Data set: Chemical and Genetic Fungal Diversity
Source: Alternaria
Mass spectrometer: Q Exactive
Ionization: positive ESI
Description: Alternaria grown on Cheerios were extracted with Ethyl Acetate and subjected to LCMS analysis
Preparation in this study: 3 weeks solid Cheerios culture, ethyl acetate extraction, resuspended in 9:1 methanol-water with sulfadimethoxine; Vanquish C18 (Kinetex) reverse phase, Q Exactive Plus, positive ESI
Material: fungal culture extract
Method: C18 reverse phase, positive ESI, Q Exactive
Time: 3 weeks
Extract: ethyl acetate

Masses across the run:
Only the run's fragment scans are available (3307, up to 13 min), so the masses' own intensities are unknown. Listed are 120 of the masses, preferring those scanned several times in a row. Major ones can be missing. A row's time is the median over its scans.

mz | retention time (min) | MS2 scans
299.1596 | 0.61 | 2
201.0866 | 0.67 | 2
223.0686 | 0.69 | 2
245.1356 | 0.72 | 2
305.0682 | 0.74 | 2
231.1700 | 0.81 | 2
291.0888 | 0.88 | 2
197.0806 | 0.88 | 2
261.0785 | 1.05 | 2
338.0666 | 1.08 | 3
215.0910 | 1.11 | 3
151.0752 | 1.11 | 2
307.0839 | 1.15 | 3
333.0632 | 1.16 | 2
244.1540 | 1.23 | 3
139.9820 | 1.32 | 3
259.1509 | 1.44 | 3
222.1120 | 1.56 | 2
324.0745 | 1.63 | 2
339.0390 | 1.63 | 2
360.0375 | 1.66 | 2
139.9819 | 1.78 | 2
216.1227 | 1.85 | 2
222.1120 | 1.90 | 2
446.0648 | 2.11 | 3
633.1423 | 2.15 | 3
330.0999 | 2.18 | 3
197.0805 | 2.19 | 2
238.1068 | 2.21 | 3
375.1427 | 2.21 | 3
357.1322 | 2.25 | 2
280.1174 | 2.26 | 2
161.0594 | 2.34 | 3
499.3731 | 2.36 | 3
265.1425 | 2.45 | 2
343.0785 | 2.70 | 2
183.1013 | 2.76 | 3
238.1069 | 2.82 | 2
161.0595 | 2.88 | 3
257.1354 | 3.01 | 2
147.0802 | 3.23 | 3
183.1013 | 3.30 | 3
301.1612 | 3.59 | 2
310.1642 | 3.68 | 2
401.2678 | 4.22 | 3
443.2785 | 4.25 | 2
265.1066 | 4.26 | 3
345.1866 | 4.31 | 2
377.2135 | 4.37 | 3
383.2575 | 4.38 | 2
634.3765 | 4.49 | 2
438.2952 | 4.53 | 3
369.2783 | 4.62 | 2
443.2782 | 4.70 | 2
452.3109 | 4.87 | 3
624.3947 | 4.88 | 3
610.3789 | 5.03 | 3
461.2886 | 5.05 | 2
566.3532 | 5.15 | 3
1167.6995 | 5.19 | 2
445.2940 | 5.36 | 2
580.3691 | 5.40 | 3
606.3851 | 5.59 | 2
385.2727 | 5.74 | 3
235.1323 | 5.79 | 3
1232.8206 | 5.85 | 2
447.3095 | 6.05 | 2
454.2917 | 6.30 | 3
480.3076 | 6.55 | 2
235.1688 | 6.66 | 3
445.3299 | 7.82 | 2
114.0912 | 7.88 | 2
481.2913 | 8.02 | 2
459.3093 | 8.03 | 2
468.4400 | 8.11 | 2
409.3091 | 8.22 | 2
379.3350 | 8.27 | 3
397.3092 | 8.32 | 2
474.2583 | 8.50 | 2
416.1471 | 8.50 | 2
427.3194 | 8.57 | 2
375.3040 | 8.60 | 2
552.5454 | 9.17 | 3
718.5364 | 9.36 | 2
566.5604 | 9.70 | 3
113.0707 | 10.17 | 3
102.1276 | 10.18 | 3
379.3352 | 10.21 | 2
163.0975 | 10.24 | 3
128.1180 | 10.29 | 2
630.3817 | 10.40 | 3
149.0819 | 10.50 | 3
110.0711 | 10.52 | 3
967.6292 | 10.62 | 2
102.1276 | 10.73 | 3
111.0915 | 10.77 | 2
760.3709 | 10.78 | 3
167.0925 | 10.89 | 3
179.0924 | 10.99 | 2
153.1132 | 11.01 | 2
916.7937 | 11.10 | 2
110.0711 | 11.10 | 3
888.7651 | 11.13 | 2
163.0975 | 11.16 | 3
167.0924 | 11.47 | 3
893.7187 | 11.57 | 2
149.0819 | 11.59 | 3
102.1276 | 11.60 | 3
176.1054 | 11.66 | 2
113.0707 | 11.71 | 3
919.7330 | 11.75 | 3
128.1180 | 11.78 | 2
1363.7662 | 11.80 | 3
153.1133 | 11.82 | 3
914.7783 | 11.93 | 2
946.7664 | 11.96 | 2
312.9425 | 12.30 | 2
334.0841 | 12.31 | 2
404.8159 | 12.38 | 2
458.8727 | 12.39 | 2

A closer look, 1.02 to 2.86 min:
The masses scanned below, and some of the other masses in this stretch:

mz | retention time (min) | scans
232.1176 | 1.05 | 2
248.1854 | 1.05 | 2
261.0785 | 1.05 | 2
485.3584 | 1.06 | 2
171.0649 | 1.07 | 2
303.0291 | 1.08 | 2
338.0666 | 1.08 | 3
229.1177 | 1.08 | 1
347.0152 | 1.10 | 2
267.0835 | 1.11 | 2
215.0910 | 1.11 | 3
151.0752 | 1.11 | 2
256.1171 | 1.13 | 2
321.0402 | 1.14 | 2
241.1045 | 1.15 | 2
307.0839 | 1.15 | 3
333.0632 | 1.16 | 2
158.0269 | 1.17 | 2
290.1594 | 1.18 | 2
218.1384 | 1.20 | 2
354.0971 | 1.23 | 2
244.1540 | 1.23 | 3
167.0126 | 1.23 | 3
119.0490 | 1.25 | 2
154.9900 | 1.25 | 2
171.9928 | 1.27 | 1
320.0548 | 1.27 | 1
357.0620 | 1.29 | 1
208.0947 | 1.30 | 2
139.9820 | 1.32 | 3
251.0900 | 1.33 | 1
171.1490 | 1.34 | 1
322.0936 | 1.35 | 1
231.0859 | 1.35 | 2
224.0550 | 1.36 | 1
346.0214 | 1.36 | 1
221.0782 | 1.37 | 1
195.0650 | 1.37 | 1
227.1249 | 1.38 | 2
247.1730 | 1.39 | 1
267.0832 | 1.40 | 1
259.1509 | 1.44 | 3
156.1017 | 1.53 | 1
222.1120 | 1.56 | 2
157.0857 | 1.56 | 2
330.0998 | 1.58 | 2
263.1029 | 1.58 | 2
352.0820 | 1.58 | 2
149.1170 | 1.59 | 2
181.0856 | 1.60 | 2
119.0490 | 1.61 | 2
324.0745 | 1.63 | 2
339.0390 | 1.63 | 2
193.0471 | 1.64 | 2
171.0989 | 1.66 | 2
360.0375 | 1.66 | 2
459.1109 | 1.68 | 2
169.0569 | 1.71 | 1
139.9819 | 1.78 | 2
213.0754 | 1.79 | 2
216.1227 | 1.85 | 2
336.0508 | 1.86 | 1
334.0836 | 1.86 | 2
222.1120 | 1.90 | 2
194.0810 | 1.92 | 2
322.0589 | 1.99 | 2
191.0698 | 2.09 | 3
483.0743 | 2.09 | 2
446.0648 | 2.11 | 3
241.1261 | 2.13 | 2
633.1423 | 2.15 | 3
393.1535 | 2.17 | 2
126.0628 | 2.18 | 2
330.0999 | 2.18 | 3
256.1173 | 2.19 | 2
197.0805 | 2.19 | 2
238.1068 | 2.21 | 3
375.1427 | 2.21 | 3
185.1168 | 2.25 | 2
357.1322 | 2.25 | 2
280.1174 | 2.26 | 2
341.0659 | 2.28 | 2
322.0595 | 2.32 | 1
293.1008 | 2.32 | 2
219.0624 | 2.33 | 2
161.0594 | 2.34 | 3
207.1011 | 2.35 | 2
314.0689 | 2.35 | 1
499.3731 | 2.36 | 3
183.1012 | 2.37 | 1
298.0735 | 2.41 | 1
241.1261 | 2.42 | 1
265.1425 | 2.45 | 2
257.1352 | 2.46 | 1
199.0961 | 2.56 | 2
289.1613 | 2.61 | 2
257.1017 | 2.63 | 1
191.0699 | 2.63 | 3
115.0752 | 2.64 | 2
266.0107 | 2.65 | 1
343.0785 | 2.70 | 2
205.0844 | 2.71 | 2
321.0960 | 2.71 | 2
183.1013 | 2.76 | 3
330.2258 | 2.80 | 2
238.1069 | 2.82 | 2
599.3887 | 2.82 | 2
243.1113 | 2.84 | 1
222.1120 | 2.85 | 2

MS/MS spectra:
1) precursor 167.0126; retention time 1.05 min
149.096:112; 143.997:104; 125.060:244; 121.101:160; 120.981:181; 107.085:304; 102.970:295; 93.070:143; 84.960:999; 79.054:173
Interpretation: Probably not a sample metabolite as such: calcium adduct ion, CaC5H7N2O2+. Confidence 0.54.

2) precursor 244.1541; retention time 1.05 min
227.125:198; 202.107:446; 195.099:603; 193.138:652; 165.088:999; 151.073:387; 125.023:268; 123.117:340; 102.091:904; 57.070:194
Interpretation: The ion is C12H22NO4+. This scan alone may not settle the call. Confidence 0.97.
Peak formulas, by exact mass:
  202.107: C9H16NO4+
  125.023: C6H5O3+
  123.117: C9H15+
  102.091: C5H12NO+
  57.070: C4H9+

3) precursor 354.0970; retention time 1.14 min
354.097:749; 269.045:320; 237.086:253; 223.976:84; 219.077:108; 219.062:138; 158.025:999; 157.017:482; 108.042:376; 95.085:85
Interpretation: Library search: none. No formula scored well. Fragments with one fitting formula: 95.085 C7H11+.

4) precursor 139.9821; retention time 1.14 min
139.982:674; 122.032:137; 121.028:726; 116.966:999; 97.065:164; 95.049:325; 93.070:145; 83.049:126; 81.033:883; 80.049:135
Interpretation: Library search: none. No formula scored well.

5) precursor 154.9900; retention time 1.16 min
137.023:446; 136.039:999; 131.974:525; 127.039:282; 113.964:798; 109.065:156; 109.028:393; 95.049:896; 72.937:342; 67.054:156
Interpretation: Probably not a sample metabolite as such: iron adduct ion, FeC4H7N2O+. This scan alone may not settle the call. Confidence 0.92.

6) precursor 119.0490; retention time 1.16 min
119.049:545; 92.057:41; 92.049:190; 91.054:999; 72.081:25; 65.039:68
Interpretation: The ion is C8H7O+. Confidence 0.99.
Peak formulas, by exact mass:
  119.049: C8H7O+ (precursor)
  91.054: C7H7+
  65.039: C5H5+

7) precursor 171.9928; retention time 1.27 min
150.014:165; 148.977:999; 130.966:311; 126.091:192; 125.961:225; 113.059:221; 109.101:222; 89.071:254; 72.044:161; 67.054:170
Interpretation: Probably not a sample metabolite as such: iron adduct ion, FeC4H8N2O2+. This scan alone may not settle the call. Confidence 0.92.

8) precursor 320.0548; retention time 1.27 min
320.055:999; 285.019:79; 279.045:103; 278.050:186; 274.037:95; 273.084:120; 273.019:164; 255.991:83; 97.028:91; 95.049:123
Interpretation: C13H15NNaO5S+; most likely C13H15NO5S as [M+Na]+. No structure assigned. This ion alone may not settle the call. Confidence 0.83.
Peak formulas, by exact mass:
  320.055: C13H15NNaO5S+ (precursor)
  273.019: C12H10NaO4S+
  97.028: C5H5O2+
  95.049: C6H7O+

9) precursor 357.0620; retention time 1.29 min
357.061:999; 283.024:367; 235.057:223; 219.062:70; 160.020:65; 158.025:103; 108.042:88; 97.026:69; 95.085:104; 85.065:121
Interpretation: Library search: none. No formula scored well. Fragments with one fitting formula: 95.085 C7H11+, 85.065 C5H9O+.

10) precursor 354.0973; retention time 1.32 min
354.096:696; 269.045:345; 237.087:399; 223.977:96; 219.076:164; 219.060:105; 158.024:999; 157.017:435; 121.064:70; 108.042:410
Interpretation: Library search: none. No formula scored well. Fragments with one fitting formula: 121.064 C8H9O+.

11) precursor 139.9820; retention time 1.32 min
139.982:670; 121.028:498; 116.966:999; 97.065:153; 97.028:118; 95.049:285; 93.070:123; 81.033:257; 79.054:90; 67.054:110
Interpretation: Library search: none. No formula scored well.

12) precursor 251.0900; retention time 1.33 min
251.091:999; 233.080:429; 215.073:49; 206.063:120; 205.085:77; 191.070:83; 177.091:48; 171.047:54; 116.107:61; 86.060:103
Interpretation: Tentative composition C13H15O5+. Confidence 0.80.
Peak formulas, by exact mass:
  251.091: C13H15O5+ (precursor)
  233.080: C13H13O4+
  205.085: C12H13O3+
  191.070: C11H11O3+
  177.091: C11H13O2+

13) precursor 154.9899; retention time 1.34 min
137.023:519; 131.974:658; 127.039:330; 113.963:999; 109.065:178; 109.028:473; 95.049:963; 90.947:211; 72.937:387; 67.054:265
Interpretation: Probably not a sample metabolite as such: iron adduct ion, FeC4H7N2O+. This scan alone may not settle the call. Confidence 0.92.

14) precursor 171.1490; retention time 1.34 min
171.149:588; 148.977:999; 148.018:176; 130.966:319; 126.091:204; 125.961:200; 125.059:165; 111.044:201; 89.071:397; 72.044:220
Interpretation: The ion is C9H19N2O+. This scan alone may not settle the call. Much of the strong signal is not assigned to this ion.

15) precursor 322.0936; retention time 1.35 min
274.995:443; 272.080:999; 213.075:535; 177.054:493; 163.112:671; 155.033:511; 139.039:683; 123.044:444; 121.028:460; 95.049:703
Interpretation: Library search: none. No formula scored well. Fragments with one fitting formula: 163.112 C11H15O+, 139.039 C7H7O3+, 123.044 C7H7O2+, 95.049 C6H7O+.

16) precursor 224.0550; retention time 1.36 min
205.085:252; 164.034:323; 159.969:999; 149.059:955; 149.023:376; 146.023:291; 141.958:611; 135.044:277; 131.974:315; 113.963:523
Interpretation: The ion is C10H10NO5+.

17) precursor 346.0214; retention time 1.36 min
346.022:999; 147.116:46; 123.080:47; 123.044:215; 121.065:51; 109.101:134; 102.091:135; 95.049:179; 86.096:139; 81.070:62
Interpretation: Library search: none. Candidate ion formulas, none certain: C12H17BrN3O2S+ 0.14. Fragments with one fitting formula: 123.080 C8H11O+, 123.044 C7H7O2+, 121.065 C8H9O+, 109.101 C8H13+, 102.091 C5H12NO+, 95.049 C6H7O+, 86.096 C5H12N+, 81.070 C6H9+.

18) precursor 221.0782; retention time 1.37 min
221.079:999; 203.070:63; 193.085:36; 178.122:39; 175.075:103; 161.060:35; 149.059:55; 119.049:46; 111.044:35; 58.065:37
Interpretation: The ion is C10H14NaO4+. This ion alone may not settle the call. Confidence 0.98.
Peak formulas, by exact mass:
  221.079: C10H14NaO4+ (precursor)
  161.060: C10H9O2+
  149.059: C9H9O2+
  119.049: C8H7O+
  111.044: C6H7O2+

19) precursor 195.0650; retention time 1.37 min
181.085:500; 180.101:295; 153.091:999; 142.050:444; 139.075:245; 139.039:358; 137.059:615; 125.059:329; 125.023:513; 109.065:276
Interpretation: C10H11O4+; most likely C10H10O4 as [M+H]+. No structure assigned. Confidence 0.80.
Peak formulas, by exact mass:
  139.075: C8H11O2+
  139.039: C7H7O3+
  137.059: C8H9O2+
  125.059: C7H9O2+
  125.023: C6H5O3+
  109.065: C7H9O+

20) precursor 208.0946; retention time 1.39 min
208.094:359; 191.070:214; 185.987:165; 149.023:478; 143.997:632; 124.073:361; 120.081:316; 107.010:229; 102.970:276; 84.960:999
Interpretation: Tentative composition C9H15NNaO3+. This ion alone may not settle the call. Much of the strong signal is not assigned to this ion.

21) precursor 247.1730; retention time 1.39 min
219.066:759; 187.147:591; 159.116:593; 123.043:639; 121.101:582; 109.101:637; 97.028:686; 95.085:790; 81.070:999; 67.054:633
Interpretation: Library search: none. No formula scored well.

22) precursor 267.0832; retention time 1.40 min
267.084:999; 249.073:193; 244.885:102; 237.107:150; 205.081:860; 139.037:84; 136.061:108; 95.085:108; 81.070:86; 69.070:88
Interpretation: C11H16NaO6+; most likely C11H16O6 as [M+Na]+. No structure assigned.

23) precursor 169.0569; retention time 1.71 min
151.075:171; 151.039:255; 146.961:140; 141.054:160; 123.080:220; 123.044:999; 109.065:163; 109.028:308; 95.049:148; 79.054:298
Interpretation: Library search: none. No formula scored well. Fragments with one fitting formula: 123.080 C8H11O+, 109.065 C7H9O+, 95.049 C6H7O+.

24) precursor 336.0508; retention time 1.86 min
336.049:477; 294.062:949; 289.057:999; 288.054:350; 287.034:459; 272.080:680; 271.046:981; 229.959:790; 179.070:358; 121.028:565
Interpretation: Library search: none. No formula scored well.

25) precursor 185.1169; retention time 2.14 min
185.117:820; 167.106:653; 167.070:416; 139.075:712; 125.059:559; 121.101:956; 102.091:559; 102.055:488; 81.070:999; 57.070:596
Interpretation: C10H17O3+; most likely C10H16O3 as [M+H]+. No structure assigned. Confidence 0.89.
Peak formulas, by exact mass:
  185.117: C10H17O3+ (precursor)
  167.106: C10H15O2+
  139.075: C8H11O2+
  125.059: C7H9O2+
  121.101: C9H13+
  81.070: C6H9+
  57.070: C4H9+

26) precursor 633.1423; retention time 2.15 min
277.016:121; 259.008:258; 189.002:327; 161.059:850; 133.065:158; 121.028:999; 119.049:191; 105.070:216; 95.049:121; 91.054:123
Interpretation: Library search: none. Candidate ion formulas, none certain: C27H30NaO16+ 0.32. Fragments with one fitting formula: 105.070 C8H9+, 95.049 C6H7O+, 91.054 C7H7+.

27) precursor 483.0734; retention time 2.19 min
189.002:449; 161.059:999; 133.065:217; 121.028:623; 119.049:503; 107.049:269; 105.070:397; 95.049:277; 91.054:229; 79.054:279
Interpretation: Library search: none. Candidate ion formulas, none certain: C24H19O9S+ 0.57; C18H20NaO14+ 0.36. If C24H19O9S+: fragments: 189.002 C6H5O7+, 161.059 C10H9O2+, 133.065 C9H9O+, 121.028 C7H5O2+, 119.049 C8H7O+, 107.049 C7H7O+, 105.070 C8H9+, 95.049 C6H7O+, 91.054 C7H7+, 79.054 C6H7+.

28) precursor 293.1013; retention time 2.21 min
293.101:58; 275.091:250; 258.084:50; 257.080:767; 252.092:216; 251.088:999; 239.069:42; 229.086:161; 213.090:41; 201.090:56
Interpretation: The ion is C15H17O6+.

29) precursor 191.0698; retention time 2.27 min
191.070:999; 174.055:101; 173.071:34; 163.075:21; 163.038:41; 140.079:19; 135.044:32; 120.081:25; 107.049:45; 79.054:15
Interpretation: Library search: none. No formula scored well. Mass differences fit CO to 163.075, C2H4 to 163.038. Fragments with one fitting formula: 107.049 C7H7O+, 79.054 C6H7+.

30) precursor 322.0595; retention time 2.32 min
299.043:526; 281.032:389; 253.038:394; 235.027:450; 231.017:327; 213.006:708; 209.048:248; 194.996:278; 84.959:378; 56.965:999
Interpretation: Probably not a sample metabolite as such: calcium adduct ion, CaC13H16NO6+. Confidence 0.72.

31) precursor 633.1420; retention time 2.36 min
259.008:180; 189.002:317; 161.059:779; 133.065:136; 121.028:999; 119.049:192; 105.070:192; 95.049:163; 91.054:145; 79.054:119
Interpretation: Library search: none. Candidate ion formulas, none certain: C27H30NaO16+ 0.49; C29H29O16+ 0.19. Fragments with one fitting formula: 105.070 C8H9+, 95.049 C6H7O+, 91.054 C7H7+, 79.054 C6H7+.

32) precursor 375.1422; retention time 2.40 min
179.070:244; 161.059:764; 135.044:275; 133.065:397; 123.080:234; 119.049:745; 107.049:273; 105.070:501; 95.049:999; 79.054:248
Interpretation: Tentative composition C20H23O7+. Confidence 0.81.
Peak formulas, by exact mass:
  179.070: C10H11O3+
  161.059: C10H9O2+
  135.044: C8H7O2+
  133.065: C9H9O+
  123.080: C8H11O+
  119.049: C8H7O+
  107.049: C7H7O+
  105.070: C8H9+
  95.049: C6H7O+
  79.054: C6H7+

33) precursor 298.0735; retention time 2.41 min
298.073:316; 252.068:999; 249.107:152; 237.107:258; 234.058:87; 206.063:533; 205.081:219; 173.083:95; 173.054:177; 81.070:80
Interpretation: C13H16NO5S+; most likely C13H15NO5S as [M+H]+. No structure assigned. Confidence 0.90.
Peak formulas, by exact mass:
  298.073: C13H16NO5S+ (precursor)
  252.068: C12H14NO3S+
  234.058: C12H12NO2S+
  206.063: C11H12NOS+
  81.070: C6H9+

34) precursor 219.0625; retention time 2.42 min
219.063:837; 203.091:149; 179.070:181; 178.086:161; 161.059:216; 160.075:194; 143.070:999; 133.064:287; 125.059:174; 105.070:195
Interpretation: C10H12NaO4+; most likely C10H12O4 as [M+Na]+. No structure assigned. Confidence 0.72.
Peak formulas, by exact mass:
  219.063: C10H12NaO4+ (precursor)
  179.070: C10H11O3+
  161.059: C10H9O2+
  143.070: C7H11O3+
  133.064: C9H9O+
  125.059: C7H9O2+
  105.070: C8H9+

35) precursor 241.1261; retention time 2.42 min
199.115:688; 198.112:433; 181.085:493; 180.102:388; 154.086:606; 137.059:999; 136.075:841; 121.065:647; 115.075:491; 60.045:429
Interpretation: Tentative composition C12H18NO4+. What was isolated is the M+1 isotope of that ion. Confidence 0.73.

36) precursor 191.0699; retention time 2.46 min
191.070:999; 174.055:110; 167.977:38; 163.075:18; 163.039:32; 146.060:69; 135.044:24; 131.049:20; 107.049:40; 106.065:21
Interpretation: Probably not a sample metabolite as such: calcium adduct ion, CaC5H15N2O3+. Confidence 0.60.

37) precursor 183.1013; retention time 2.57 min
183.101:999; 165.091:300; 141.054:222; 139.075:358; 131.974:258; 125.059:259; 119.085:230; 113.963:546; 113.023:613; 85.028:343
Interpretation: C10H15O3+; most likely C10H14O3 as [M+H]+. No structure assigned. Confidence 0.74.
Peak formulas, by exact mass:
  183.101: C10H15O3+ (precursor)
  165.091: C10H13O2+
  141.054: C7H9O3+
  139.075: C8H11O2+
  125.059: C7H9O2+
  119.085: C9H11+
  113.023: C5H5O3+
  85.028: C4H5O2+

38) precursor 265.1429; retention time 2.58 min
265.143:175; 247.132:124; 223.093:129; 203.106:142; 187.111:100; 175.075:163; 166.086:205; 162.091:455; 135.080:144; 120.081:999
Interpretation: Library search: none. No formula scored well. Mass differences fit H2O to 247.132. Fragments with one fitting formula: 135.080 C9H11O+, 120.081 C8H10N+.

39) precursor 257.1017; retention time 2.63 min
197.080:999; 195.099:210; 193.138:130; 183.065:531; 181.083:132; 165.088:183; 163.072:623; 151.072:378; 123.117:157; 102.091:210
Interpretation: Tentative composition C12H17O6+. Much of the strong signal is not assigned to this ion.

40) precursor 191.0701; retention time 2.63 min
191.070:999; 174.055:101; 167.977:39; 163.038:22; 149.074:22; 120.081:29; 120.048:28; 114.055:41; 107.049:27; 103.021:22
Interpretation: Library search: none. No formula scored well. Mass differences fit C2H4 to 163.038. Fragments with one fitting formula: 114.055 C5H8NO2+, 107.049 C7H7O+.

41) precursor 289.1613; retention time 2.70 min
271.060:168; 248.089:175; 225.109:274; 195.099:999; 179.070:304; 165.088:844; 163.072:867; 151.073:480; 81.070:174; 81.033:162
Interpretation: C10H21N6O4+; most likely C10H20N6O4 as [M+H]+. No structure assigned.

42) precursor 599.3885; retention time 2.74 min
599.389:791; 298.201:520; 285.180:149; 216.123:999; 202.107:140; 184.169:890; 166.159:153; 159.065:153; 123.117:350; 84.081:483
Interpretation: Tentative composition C31H55N2O9+. Confidence 0.67.
Peak formulas, by exact mass:
  599.389: C31H55N2O9+ (precursor)
  298.201: C16H28NO4+
  285.180: C14H25N2O4+
  216.123: C10H18NO4+
  202.107: C9H16NO4+
  184.169: C11H22NO+
  166.159: C11H20N+
  159.065: C7H11O4+
  123.117: C9H15+
  84.081: C5H10N+

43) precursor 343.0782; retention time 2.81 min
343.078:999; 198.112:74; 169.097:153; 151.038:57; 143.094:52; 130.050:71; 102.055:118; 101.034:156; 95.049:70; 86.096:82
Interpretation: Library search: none. No formula scored well. Fragments with one fitting formula: 169.097 C8H13N2O2+, 130.050 C5H8NO3+, 102.055 C4H8NO2+, 101.034 C3H5N2O2+, 95.049 C6H7O+, 86.096 C5H12N+.

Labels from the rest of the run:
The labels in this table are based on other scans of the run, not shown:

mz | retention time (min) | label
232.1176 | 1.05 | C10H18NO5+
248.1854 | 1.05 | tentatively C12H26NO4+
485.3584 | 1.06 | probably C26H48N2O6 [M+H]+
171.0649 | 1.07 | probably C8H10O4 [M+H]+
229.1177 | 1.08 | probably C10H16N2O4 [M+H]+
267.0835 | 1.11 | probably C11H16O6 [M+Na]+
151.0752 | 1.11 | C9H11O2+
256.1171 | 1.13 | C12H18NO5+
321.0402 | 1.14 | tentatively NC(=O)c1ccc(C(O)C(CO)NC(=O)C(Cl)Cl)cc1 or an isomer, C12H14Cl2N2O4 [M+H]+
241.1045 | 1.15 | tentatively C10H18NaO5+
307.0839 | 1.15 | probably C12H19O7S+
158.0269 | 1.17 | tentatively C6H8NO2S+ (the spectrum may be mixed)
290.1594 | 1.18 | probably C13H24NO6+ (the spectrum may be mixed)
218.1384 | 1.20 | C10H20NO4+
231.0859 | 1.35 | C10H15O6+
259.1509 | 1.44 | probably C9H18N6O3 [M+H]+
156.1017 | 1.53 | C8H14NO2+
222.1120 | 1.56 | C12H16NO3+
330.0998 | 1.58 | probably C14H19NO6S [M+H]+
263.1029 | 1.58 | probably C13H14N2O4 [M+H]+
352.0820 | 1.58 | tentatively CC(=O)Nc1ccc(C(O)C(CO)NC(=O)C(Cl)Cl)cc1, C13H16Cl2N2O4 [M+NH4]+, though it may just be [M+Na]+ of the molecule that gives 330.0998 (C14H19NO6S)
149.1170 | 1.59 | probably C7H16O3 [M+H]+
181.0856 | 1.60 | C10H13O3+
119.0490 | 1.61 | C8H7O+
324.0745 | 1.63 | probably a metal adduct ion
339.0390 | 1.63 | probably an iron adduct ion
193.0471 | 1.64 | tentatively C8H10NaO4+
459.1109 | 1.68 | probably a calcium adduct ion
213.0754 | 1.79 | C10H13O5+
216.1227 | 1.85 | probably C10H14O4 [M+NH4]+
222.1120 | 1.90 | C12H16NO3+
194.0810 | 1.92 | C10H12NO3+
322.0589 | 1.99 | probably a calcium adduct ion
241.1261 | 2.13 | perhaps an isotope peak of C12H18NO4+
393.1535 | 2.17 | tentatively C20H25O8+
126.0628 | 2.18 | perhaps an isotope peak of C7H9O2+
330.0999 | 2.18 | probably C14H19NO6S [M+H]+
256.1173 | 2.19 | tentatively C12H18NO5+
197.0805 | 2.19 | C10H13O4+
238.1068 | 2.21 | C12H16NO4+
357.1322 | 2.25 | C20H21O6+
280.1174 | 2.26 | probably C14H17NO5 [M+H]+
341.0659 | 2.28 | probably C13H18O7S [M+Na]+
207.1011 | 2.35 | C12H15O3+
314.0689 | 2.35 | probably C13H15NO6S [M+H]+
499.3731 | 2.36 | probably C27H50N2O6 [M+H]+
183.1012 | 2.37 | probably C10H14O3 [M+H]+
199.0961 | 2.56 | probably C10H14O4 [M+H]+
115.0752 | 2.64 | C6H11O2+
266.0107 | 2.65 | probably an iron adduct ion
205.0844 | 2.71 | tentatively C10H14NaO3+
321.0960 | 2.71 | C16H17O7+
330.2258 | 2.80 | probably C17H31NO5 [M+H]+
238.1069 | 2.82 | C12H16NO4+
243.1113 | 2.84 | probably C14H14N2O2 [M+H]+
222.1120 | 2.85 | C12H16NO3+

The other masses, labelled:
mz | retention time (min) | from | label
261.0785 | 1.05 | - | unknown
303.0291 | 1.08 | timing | probably [M+H-H2O]+ of the molecule that gives 321.0402 (tentatively NC(=O)c1ccc(C(O)C(CO)NC(=O)C(Cl)Cl)cc1 or an isomer)
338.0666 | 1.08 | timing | probably [M+NH4]+ of the molecule that gives 321.0402 (tentatively NC(=O)c1ccc(C(O)C(CO)NC(=O)C(Cl)Cl)cc1 or an isomer)
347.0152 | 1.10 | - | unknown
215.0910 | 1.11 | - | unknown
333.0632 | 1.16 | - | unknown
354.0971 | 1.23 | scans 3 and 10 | unknown
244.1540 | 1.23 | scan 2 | probably C12H22NO4+
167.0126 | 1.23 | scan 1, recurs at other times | probably a calcium adduct ion (perhaps background, or a peak's tail)
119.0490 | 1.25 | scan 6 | C8H7O+
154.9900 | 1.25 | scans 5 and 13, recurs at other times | probably an iron adduct ion (perhaps background, or a peak's tail)
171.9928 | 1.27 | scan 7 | probably an iron adduct ion
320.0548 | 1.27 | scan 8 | probably C13H15NO5S [M+Na]+
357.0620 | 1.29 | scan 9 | unknown
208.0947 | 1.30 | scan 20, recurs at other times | tentatively C9H15NNaO3+ (the spectrum may be mixed) (perhaps background, or a peak's tail)
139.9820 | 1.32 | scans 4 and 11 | unknown
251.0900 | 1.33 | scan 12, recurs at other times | tentatively C13H15O5+ (perhaps background, or a peak's tail)
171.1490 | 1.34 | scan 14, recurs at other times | probably C9H19N2O+ (the spectrum may be mixed) (perhaps background, or a peak's tail)
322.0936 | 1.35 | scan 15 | unknown
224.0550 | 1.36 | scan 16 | probably C10H10NO5+
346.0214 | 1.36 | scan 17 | unknown
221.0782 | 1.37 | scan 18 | probably C10H14NaO4+
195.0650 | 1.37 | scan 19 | probably C10H10O4 [M+H]+
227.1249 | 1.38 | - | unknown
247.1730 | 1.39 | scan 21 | unknown
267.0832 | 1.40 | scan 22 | probably C11H16O6 [M+Na]+
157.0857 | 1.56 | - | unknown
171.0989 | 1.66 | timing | probably [M+Na]+ of the molecule that gives 149.1170 (C7H16O3)
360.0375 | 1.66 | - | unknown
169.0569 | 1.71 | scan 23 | unknown
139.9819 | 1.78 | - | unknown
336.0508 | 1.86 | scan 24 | unknown
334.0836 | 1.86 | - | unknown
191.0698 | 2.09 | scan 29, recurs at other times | unknown (perhaps background, or a peak's tail)
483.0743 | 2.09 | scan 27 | unknown
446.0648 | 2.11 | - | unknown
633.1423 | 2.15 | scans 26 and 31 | unknown
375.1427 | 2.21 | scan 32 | tentatively C20H23O7+
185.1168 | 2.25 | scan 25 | probably C10H16O3 [M+H]+
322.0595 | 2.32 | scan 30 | probably a calcium adduct ion
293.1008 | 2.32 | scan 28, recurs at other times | probably C15H17O6+ (perhaps background, or a peak's tail)
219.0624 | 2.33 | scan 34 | probably C10H12O4 [M+Na]+
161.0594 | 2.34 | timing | probably [M+H-2H2O]+ of the molecule that gives 219.0624 (C10H12O4)
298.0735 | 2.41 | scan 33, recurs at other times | probably C13H15NO5S [M+H]+ (perhaps background, or a peak's tail)
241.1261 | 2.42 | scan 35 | perhaps an isotope peak of C12H18NO4+
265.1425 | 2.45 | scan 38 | unknown
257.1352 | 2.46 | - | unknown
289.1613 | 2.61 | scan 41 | probably C10H20N6O4 [M+H]+
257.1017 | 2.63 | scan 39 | tentatively C12H17O6+ (the spectrum may be mixed)
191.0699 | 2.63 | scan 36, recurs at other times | probably a calcium adduct ion (perhaps background, or a peak's tail)
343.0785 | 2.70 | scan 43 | unknown
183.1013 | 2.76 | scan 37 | probably C10H14O3 [M+H]+
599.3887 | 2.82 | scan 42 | tentatively C31H55N2O9+

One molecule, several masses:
- At 1.14 min, 3 masses probably come from one molecule, tentatively NC(=O)c1ccc(C(O)C(CO)NC(=O)C(Cl)Cl)cc1 or an isomer (C12H14Cl2N2O4): 321.0402 [M+H]+, 338.0666 [M+NH4]+ and 303.0291 [M+H-H2O]+.
- At 1.59 min, 2 masses probably come from one molecule, C7H16O3: 149.1170 [M+H]+ and 171.0989 [M+Na]+.
- At 2.33 min, 2 masses probably come from one molecule, C10H12O4: 219.0624 [M+Na]+ and 161.0594 [M+H-2H2O]+.